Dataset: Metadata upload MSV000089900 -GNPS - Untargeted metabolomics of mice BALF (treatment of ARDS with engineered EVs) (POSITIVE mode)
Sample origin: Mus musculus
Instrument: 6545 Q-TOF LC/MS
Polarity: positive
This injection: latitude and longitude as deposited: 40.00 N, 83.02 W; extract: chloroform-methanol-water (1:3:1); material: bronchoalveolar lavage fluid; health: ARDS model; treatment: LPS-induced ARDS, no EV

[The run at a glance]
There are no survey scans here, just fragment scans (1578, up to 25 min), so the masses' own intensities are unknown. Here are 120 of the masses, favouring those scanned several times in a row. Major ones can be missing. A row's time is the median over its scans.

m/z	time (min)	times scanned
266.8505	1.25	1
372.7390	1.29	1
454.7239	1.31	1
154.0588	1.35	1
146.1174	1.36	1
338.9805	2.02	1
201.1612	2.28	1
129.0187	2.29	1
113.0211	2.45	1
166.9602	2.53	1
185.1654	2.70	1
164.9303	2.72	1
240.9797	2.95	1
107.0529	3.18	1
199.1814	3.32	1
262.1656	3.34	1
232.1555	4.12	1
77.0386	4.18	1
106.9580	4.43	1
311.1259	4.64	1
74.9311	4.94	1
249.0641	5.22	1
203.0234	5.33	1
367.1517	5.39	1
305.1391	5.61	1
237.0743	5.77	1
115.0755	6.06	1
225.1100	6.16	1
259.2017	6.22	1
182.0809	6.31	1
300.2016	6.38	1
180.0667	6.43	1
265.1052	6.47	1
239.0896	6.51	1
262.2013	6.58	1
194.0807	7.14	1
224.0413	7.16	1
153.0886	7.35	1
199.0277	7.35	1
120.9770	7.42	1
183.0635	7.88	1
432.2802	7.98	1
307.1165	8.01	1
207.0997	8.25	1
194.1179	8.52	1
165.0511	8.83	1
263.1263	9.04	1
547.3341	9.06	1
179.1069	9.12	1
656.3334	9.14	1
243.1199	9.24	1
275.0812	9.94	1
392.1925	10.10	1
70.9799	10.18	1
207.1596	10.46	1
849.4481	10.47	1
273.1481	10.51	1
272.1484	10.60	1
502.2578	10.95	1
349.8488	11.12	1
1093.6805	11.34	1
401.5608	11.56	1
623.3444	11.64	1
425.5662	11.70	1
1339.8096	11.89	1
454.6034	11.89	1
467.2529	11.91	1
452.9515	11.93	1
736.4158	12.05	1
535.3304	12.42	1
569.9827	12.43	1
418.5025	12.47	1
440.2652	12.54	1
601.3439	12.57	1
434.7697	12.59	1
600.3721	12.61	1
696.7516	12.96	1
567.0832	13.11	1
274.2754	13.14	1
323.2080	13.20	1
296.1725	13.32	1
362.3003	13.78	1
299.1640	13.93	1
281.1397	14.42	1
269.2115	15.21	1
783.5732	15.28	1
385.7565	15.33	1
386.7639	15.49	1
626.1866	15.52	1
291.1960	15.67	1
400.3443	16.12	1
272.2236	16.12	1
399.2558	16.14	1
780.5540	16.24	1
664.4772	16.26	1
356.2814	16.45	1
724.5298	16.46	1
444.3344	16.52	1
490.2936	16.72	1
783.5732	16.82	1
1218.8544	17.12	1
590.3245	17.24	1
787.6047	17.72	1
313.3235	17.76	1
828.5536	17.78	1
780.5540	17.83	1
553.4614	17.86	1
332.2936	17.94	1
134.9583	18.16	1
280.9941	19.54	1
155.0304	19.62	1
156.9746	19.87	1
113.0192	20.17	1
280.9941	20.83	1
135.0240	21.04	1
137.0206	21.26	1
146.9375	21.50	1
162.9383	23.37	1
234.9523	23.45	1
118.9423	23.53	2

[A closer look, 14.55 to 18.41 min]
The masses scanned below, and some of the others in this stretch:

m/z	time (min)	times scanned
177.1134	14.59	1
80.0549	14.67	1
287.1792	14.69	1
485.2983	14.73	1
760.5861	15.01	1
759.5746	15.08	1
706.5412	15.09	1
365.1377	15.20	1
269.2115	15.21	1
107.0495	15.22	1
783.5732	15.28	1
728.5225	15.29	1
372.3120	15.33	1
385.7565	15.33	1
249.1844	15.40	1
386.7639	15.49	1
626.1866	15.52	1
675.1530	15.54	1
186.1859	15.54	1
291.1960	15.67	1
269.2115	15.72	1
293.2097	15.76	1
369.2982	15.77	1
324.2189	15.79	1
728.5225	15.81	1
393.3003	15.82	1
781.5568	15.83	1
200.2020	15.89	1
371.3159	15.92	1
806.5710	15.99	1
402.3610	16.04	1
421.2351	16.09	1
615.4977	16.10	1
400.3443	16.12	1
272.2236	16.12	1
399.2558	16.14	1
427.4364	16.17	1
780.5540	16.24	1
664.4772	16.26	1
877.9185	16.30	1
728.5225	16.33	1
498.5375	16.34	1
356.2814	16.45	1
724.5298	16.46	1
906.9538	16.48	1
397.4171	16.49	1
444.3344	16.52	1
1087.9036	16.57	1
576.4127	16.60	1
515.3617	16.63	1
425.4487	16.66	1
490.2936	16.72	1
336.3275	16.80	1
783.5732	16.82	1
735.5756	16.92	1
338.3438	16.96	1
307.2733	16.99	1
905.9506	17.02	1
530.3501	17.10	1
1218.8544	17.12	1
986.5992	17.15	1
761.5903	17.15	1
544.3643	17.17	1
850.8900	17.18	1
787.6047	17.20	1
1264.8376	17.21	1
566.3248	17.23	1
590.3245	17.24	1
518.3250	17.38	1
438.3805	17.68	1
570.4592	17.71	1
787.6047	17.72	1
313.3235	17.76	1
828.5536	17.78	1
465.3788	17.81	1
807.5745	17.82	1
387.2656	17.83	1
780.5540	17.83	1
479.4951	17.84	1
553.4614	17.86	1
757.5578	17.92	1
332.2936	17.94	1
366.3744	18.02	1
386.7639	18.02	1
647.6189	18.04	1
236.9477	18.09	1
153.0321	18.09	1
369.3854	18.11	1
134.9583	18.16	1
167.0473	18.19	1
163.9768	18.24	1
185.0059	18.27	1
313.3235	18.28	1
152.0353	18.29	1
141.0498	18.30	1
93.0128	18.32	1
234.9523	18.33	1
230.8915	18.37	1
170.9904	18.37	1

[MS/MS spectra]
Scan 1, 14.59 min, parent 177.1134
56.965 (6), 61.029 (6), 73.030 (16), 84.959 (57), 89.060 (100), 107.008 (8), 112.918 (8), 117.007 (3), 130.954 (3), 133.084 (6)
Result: The ion is C8H17O4+. Confidence 0.99.
Fragment ions:
- 133.084 C6H13O3+ loss of C2H4O
- 89.060 C4H9O2+ loss of C4H8O2
- 73.030 C3H5O2+
- 61.029 C2H5O2+

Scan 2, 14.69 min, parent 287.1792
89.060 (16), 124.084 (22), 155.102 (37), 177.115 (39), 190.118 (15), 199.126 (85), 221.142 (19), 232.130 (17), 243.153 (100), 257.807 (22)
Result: No confident formula. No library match.

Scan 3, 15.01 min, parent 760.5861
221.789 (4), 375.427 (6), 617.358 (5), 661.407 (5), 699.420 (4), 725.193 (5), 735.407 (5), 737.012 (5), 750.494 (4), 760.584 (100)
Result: Lipid: PC 34:1 (C42H82NO8P, [M+H]+). Only the total of carbons and double bonds is known.

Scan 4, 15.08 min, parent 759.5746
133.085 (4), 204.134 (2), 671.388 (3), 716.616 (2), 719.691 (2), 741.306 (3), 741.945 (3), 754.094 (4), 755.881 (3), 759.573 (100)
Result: Best ion formula, uncertain: C42H81NO8P+. The selected precursor is its M+1 isotope peak.

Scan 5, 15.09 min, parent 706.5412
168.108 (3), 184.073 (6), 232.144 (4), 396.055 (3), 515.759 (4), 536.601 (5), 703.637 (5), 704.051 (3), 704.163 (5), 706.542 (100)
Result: Lipid: PC 30:0 (C38H76NO8P, [M+H]+).
Fragment ions:
- 706.542 C38H77NO8P+ precursor
- 184.073 C5H15NO4P+

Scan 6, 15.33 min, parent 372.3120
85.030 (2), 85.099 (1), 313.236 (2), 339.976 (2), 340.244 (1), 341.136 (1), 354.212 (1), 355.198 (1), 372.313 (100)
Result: Best ion formula, uncertain: C21H42NO4+.

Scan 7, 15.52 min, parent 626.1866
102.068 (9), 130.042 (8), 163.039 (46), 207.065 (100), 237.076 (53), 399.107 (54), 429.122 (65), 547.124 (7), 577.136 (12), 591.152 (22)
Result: The ion is C31H32NO13+. Confidence 0.94.
Fragment ions:
- 591.152 C31H27O12+ loss of H2O + NH3
- 577.136 C30H25O12+
- 547.124 C29H23O11+
- 399.107 C21H19O8+
- 237.076 C12H13O5+
- 207.065 C11H11O4+
- 163.039 C9H7O3+

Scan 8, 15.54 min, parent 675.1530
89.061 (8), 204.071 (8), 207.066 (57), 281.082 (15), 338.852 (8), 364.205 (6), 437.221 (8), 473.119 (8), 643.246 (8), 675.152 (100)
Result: Best ion formula, uncertain: C29H32NaO17+. Confidence 0.57.
Fragment ions:
- 675.152 C29H32NaO17+ precursor
- 207.066 C11H11O4+
- 89.061 C4H9O2+

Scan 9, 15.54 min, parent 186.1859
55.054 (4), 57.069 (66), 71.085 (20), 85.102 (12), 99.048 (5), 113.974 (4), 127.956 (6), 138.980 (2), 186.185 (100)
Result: The ion is C11H24NO+. Confidence 1.00.
Fragment ions:
- 186.185 C11H24NO+ precursor
- 85.102 C6H13+
- 71.085 C5H11+
- 57.069 C4H9+
- 55.054 C4H7+

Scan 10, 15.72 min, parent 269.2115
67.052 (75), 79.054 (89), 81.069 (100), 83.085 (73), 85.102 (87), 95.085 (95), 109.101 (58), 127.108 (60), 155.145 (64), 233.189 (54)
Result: The ion is C16H29O3+. Confidence 0.96.
Fragment ions:
- 233.189 C16H25O+ loss of 2 H2O
- 155.145 C10H19O+
- 109.101 C8H13+
- 95.085 C7H11+
- 85.102 C6H13+
- 83.085 C6H11+
- 81.069 C6H9+
- 79.054 C6H7+

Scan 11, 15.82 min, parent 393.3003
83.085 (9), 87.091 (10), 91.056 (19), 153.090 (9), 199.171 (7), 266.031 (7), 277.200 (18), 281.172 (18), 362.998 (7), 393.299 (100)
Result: Best ion formula, uncertain: C24H41O4+.

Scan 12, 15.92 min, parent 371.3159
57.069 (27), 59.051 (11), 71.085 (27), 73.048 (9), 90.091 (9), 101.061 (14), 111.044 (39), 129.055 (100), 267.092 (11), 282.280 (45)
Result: The ion is C22H43O4+. Confidence 0.97.
Fragment ions:
- 129.055 C6H9O3+
- 111.044 C6H7O2+
- 101.061 C5H9O2+
- 71.085 C5H11+
- 57.069 C4H9+

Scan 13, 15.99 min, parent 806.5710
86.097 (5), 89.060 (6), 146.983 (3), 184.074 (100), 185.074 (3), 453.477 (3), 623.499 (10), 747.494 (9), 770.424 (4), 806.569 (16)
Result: Likely formula C46H80NO8P ([M+H]+, ion C46H81NO8P+). Confidence 0.86.
Fragment ions:
- 806.569 C46H81NO8P+ precursor
- 747.494 C43H72O8P+ loss of C3H9N
- 86.097 C5H12N+

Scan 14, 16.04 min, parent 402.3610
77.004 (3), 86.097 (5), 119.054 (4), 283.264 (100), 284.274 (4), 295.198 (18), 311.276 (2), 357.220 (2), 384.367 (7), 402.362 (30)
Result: Ranked ion formulas (unconfirmed): C23H48NO4+ 0.44. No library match.

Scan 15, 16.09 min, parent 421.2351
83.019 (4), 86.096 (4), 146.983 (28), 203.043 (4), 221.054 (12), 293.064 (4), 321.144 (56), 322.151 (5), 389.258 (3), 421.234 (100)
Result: Likely formula C18H39O7P ([M+Na]+, ion C18H39NaO7P+). Confidence 0.97. Likely class: Organic phosphoric acids and derivatives.
Candidates for C18H39O7P [M+Na]+, with the chance of each:
- Tri(butoxyethyl)phosphate, CCCCOCCOP(=O)(OCCOCCCC)OCCOCCCC 17%
- other 83%
Fragment ions:
- 421.234 C18H39NaO7P+ precursor
- 321.144 C12H27NaO6P+
- 203.043 C6H13NaO4P+

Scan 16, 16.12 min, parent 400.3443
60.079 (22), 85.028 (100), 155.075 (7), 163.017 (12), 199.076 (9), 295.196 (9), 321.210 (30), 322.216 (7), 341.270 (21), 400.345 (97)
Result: The ion is C23H46NO4+. Confidence 0.99. Likely class: Fatty Acyls.
Fragment ions:
- 400.345 C23H46NO4+ precursor
- 341.270 C20H37O4+ loss of C3H9N
- 85.028 C4H5O2+
- 60.079 C3H10N+

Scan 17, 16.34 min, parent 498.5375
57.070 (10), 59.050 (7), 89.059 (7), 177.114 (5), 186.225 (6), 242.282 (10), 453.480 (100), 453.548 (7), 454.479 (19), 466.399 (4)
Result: Neutral losses: C2H7N to 453.480. Ranked ion formulas (unconfirmed): C31H68N3O+ 0.09. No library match.

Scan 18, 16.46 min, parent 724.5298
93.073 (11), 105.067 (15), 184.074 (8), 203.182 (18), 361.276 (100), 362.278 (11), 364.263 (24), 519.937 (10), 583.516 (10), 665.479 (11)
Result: The ion is C41H75NO7P+. Confidence 0.99.
Fragment ions:
- 361.276 C23H37O3+
- 203.182 C15H23+

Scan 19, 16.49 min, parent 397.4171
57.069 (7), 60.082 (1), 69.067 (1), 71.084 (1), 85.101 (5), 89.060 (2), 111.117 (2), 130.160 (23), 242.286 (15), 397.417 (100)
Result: Likely formula C25H52N2O ([M+H]+, ion C25H53N2O+). Confidence 0.97.
Candidates for C25H52N2O [M+H]+, with the chance of each:
- CCCCCCCCCCCCCCCCNC(=O)NCCCCCCCC (in silico) 21%
- 1,1,3-tris(2-ethylhexyl)urea, CCCCC(CC)CNC(=O)N(CC(CC)CCCC)CC(CC)CCCC 4%
- other 75%
Fragment ions:
- 397.417 C25H53N2O+ precursor
- 242.286 C16H36N+
- 130.160 C8H20N+
- 111.117 C8H15+
- 85.101 C6H13+
- 71.084 C5H11+
- 60.082 C3H10N+
- 57.069 C4H9+

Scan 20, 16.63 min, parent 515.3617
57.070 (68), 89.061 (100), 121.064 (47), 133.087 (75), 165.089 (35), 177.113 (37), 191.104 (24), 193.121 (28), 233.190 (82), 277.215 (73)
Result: No confident formula. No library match.

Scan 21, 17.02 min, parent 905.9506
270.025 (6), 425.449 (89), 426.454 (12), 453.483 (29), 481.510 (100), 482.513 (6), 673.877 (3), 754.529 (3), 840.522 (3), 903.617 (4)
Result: Tentatively 1-dodecyl-3-hexadecylurea, CCCCCCCCCCCCCCCCNC(=O)NCCCCCCCCCCCC or a related isomer (C29H60N2O, [2M+H]+). This ion alone may not settle the call. Confidence 0.55.
Fragment ions:
- 481.510 C31H65N2O+
- 453.483 C29H61N2O+
- 425.449 C27H57N2O+

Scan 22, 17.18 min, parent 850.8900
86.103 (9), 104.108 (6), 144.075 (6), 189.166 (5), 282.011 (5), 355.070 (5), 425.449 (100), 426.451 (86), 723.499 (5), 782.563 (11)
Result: No confident formula. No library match.

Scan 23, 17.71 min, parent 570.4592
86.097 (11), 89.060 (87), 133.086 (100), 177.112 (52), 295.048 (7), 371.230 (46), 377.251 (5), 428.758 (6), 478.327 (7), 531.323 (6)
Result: Likely formula C29H60O9 ([M+NH4]+, ion C29H64NO9+). Confidence 0.93.
Candidates for C29H60O9 [M+NH4]+, with the chance of each:
- CCCCCCCCCCCC(C)OCCOCCOCCOCCOCCOCCOCCOCCO 26%
- CCCCCCCCCCCCCOCCOCCOCCOCCOCCOCCOCCOCCO 14%
- CCCCCCCCCCC(CC)OCCOCCOCCOCCOCCOCCOCCOCCO (in silico) 4%
- CCCCCCC(CCCCCC)OCCOCCOCCOCCOCCOCCOCCOCCO (in silico) 3%
- other 53%
Fragment ions:
- 371.230 C16H35O9+
- 177.112 C8H17O4+
- 133.086 C6H13O3+
- 89.060 C4H9O2+

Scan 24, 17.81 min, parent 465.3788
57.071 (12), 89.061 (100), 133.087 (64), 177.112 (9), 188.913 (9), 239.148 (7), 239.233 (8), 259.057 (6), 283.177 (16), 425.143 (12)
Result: Likely formula C25H52O7 ([M+H]+, ion C25H53O7+). Confidence 0.94.
Candidates for C25H52O7 [M+H]+, with the chance of each:
- CCCCCCCCCCCCCOCCOCCOCCOCCOCCOCCO 18%
- CCCCCCCCCCCC(C)OCCOCCOCCOCCOCCOCCO (in silico) 9%
- other 73%
Fragment ions:
- 283.177 C12H27O7+
- 239.148 C10H23O6+
- 57.071 C4H9+

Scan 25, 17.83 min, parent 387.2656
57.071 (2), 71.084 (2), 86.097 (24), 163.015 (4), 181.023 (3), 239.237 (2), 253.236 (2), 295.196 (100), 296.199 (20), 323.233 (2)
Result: Ranked ion formulas (unconfirmed): C23H35N2O3+ 0.39. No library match.

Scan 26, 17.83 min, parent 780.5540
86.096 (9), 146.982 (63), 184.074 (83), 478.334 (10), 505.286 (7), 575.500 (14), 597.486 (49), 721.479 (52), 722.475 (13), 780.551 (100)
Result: The ion is C42H80NNaO8P+. Confidence 0.99.
Fragment ions:
- 780.551 C42H80NNaO8P+ precursor
- 722.475 C38H70NNaO8P+ loss of C4H10
- 721.479 C39H71NaO8P+ loss of C3H9N
- 505.286 C23H47NaO8P+
- 146.982 C2H5NaO4P+
- 86.096 C5H12N+

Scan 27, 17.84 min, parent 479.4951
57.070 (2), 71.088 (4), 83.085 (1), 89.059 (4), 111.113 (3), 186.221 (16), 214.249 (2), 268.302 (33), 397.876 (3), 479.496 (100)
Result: Likely formula C31H62N2O ([M+H]+, ion C31H63N2O+). Confidence 0.94.
Candidates for C31H62N2O [M+H]+, with the chance of each:
- CCCCCCCCC=CCCCCCCCCNC(=O)NCCCCCCCCCCCC (in silico) 22%
- other 78%
Fragment ions:
- 479.496 C31H63N2O+ precursor
- 268.302 C18H38N+
- 186.221 C12H28N+
- 57.070 C4H9+

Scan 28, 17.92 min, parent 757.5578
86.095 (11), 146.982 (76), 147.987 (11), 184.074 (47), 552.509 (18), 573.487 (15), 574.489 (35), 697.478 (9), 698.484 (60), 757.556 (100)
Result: Neutral losses: C3H9N to 698.484. No confident formula. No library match.

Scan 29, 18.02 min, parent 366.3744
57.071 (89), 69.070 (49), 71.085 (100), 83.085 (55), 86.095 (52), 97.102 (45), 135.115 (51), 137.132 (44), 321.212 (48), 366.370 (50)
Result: A weak lead: FA 24:1 amide, C24H47NO, [M+H]+. Confidence 0.58.
Fragment ions:
- 366.370 C24H48NO+ precursor
- 137.132 C10H17+
- 97.102 C7H13+
- 86.095 C5H12N+
- 83.085 C6H11+
- 71.085 C5H11+
- 69.070 C5H9+
- 57.071 C4H9+

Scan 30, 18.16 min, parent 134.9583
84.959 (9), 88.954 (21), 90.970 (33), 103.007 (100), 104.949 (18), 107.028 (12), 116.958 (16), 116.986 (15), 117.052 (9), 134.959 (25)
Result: Likely inorganic or metal-containing ion. Confidence 0.80.

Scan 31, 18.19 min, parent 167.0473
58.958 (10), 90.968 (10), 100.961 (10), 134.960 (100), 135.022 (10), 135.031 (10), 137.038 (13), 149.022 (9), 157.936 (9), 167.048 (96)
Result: Neutral losses: CH2O to 137.038, CH4O to 135.022. No confident formula. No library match.

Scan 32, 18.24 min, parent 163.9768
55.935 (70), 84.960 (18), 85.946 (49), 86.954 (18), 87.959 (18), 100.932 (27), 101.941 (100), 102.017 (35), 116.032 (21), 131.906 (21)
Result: Likely inorganic or metal-containing ion. Confidence 0.80.

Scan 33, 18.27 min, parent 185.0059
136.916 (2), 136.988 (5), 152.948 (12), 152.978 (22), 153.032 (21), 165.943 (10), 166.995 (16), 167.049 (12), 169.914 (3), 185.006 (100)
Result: Best ion formula, uncertain: C5H6NaO6+. This scan alone may not settle the call.

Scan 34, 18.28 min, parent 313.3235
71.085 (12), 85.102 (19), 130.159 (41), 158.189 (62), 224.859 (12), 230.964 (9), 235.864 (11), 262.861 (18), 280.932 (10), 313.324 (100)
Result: Best ion formula, uncertain: C19H41N2O+. This scan alone may not settle the call.

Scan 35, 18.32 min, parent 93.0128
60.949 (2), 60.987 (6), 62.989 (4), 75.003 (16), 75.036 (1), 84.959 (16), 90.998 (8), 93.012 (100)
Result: Likely inorganic or metal-containing ion. This scan alone may not settle the call. Confidence 0.77.

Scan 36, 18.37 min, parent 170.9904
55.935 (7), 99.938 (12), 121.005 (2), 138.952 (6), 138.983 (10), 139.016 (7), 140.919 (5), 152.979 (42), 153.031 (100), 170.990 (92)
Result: Probably not a sample metabolite as such: calcium adduct ion, CaC4H7N2OS+. Confidence 0.69.

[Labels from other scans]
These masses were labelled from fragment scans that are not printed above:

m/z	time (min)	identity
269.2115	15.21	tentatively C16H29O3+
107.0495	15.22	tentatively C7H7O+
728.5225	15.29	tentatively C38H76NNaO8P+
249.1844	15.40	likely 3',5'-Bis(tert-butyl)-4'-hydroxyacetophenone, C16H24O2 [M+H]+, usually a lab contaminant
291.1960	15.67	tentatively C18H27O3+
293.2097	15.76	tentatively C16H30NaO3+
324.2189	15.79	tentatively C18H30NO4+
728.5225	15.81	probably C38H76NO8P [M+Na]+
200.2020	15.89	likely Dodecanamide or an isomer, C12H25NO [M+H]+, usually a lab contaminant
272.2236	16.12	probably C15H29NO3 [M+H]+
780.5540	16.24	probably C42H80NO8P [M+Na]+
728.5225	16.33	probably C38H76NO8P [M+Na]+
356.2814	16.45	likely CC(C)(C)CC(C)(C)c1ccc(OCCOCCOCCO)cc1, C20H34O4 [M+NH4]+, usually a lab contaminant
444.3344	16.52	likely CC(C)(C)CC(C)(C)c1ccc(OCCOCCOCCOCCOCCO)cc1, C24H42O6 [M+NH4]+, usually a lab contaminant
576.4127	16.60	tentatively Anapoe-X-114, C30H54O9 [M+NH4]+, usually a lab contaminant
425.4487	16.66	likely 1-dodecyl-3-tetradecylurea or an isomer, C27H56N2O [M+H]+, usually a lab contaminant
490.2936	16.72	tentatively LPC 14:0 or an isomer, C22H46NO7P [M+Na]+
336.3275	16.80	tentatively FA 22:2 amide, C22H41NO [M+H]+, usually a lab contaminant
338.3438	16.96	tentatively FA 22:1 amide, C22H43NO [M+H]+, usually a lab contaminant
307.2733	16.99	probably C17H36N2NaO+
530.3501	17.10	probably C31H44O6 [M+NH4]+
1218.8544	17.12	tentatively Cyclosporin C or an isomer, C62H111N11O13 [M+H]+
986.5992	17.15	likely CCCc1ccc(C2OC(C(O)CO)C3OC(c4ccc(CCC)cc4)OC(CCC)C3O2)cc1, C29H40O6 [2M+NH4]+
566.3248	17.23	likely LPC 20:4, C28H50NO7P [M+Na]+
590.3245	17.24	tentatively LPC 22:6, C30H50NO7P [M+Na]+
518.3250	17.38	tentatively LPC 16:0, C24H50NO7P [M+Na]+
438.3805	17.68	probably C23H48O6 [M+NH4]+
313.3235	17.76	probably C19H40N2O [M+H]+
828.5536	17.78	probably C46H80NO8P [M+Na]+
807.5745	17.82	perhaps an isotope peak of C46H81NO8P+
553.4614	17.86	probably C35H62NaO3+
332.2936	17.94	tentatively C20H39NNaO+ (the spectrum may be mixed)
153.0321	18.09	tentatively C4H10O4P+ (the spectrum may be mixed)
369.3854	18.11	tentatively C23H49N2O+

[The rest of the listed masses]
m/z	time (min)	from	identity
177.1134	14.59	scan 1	C8H17O4+
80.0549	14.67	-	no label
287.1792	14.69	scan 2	no label
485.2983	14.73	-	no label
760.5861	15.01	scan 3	PC 34:1, C42H82NO8P [M+H]+
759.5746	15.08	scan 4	perhaps an isotope peak of C42H81NO8P+
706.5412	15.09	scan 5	PC 30:0, C38H76NO8P [M+H]+
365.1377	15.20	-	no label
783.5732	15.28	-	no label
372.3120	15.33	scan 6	tentatively C21H42NO4+
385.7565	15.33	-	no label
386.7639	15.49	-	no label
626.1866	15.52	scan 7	C31H32NO13+
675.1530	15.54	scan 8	tentatively C29H32NaO17+
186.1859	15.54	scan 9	C11H24NO+
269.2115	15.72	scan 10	C16H29O3+
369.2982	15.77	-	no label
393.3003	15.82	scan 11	tentatively C24H41O4+
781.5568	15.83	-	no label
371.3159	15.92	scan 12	C22H43O4+
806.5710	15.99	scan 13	probably C46H80NO8P [M+H]+
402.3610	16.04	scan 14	no label
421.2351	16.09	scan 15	probably C18H39O7P [M+Na]+
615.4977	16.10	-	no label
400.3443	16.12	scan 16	C23H46NO4+
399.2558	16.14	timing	probably [M+H]+ of the molecule that gives 421.2351 (C18H39O7P)
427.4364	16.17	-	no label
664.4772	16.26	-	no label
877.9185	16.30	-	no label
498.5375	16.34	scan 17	no label
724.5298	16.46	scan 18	C41H75NO7P+
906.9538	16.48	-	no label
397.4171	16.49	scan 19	probably C25H52N2O [M+H]+
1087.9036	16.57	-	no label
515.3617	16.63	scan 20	no label
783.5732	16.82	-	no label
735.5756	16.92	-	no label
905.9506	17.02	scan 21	tentatively 1-dodecyl-3-hexadecylurea or an isomer, C29H60N2O [2M+H]+, usually a lab contaminant
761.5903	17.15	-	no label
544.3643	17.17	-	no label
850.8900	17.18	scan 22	no label
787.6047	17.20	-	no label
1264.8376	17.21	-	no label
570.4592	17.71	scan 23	probably C29H60O9 [M+NH4]+
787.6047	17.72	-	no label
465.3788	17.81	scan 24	probably C25H52O7 [M+H]+
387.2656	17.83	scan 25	no label
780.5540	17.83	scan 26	C42H80NNaO8P+
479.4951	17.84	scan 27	probably C31H62N2O [M+H]+
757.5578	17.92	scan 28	no label
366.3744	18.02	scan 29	tentatively FA 24:1 amide, C24H47NO [M+H]+, usually a lab contaminant
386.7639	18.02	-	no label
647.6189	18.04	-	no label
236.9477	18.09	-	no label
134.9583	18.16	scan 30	probably an inorganic or metal-containing ion
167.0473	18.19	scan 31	no label
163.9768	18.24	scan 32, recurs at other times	probably an inorganic or metal-containing ion (perhaps background, or a peak's tail)
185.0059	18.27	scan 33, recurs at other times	tentatively C5H6NaO6+ (perhaps background, or a peak's tail)
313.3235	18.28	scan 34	tentatively C19H41N2O+
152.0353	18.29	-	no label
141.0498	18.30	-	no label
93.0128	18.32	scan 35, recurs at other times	probably an inorganic or metal-containing ion (perhaps background, or a peak's tail)
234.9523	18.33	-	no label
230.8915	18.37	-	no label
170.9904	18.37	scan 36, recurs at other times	probably a calcium adduct ion (perhaps background, or a peak's tail)

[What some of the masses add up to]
- At 16.09 min, 2 masses probably come from one molecule, C18H39O7P: 421.2351 [M+Na]+ and 399.2558 [M+H]+.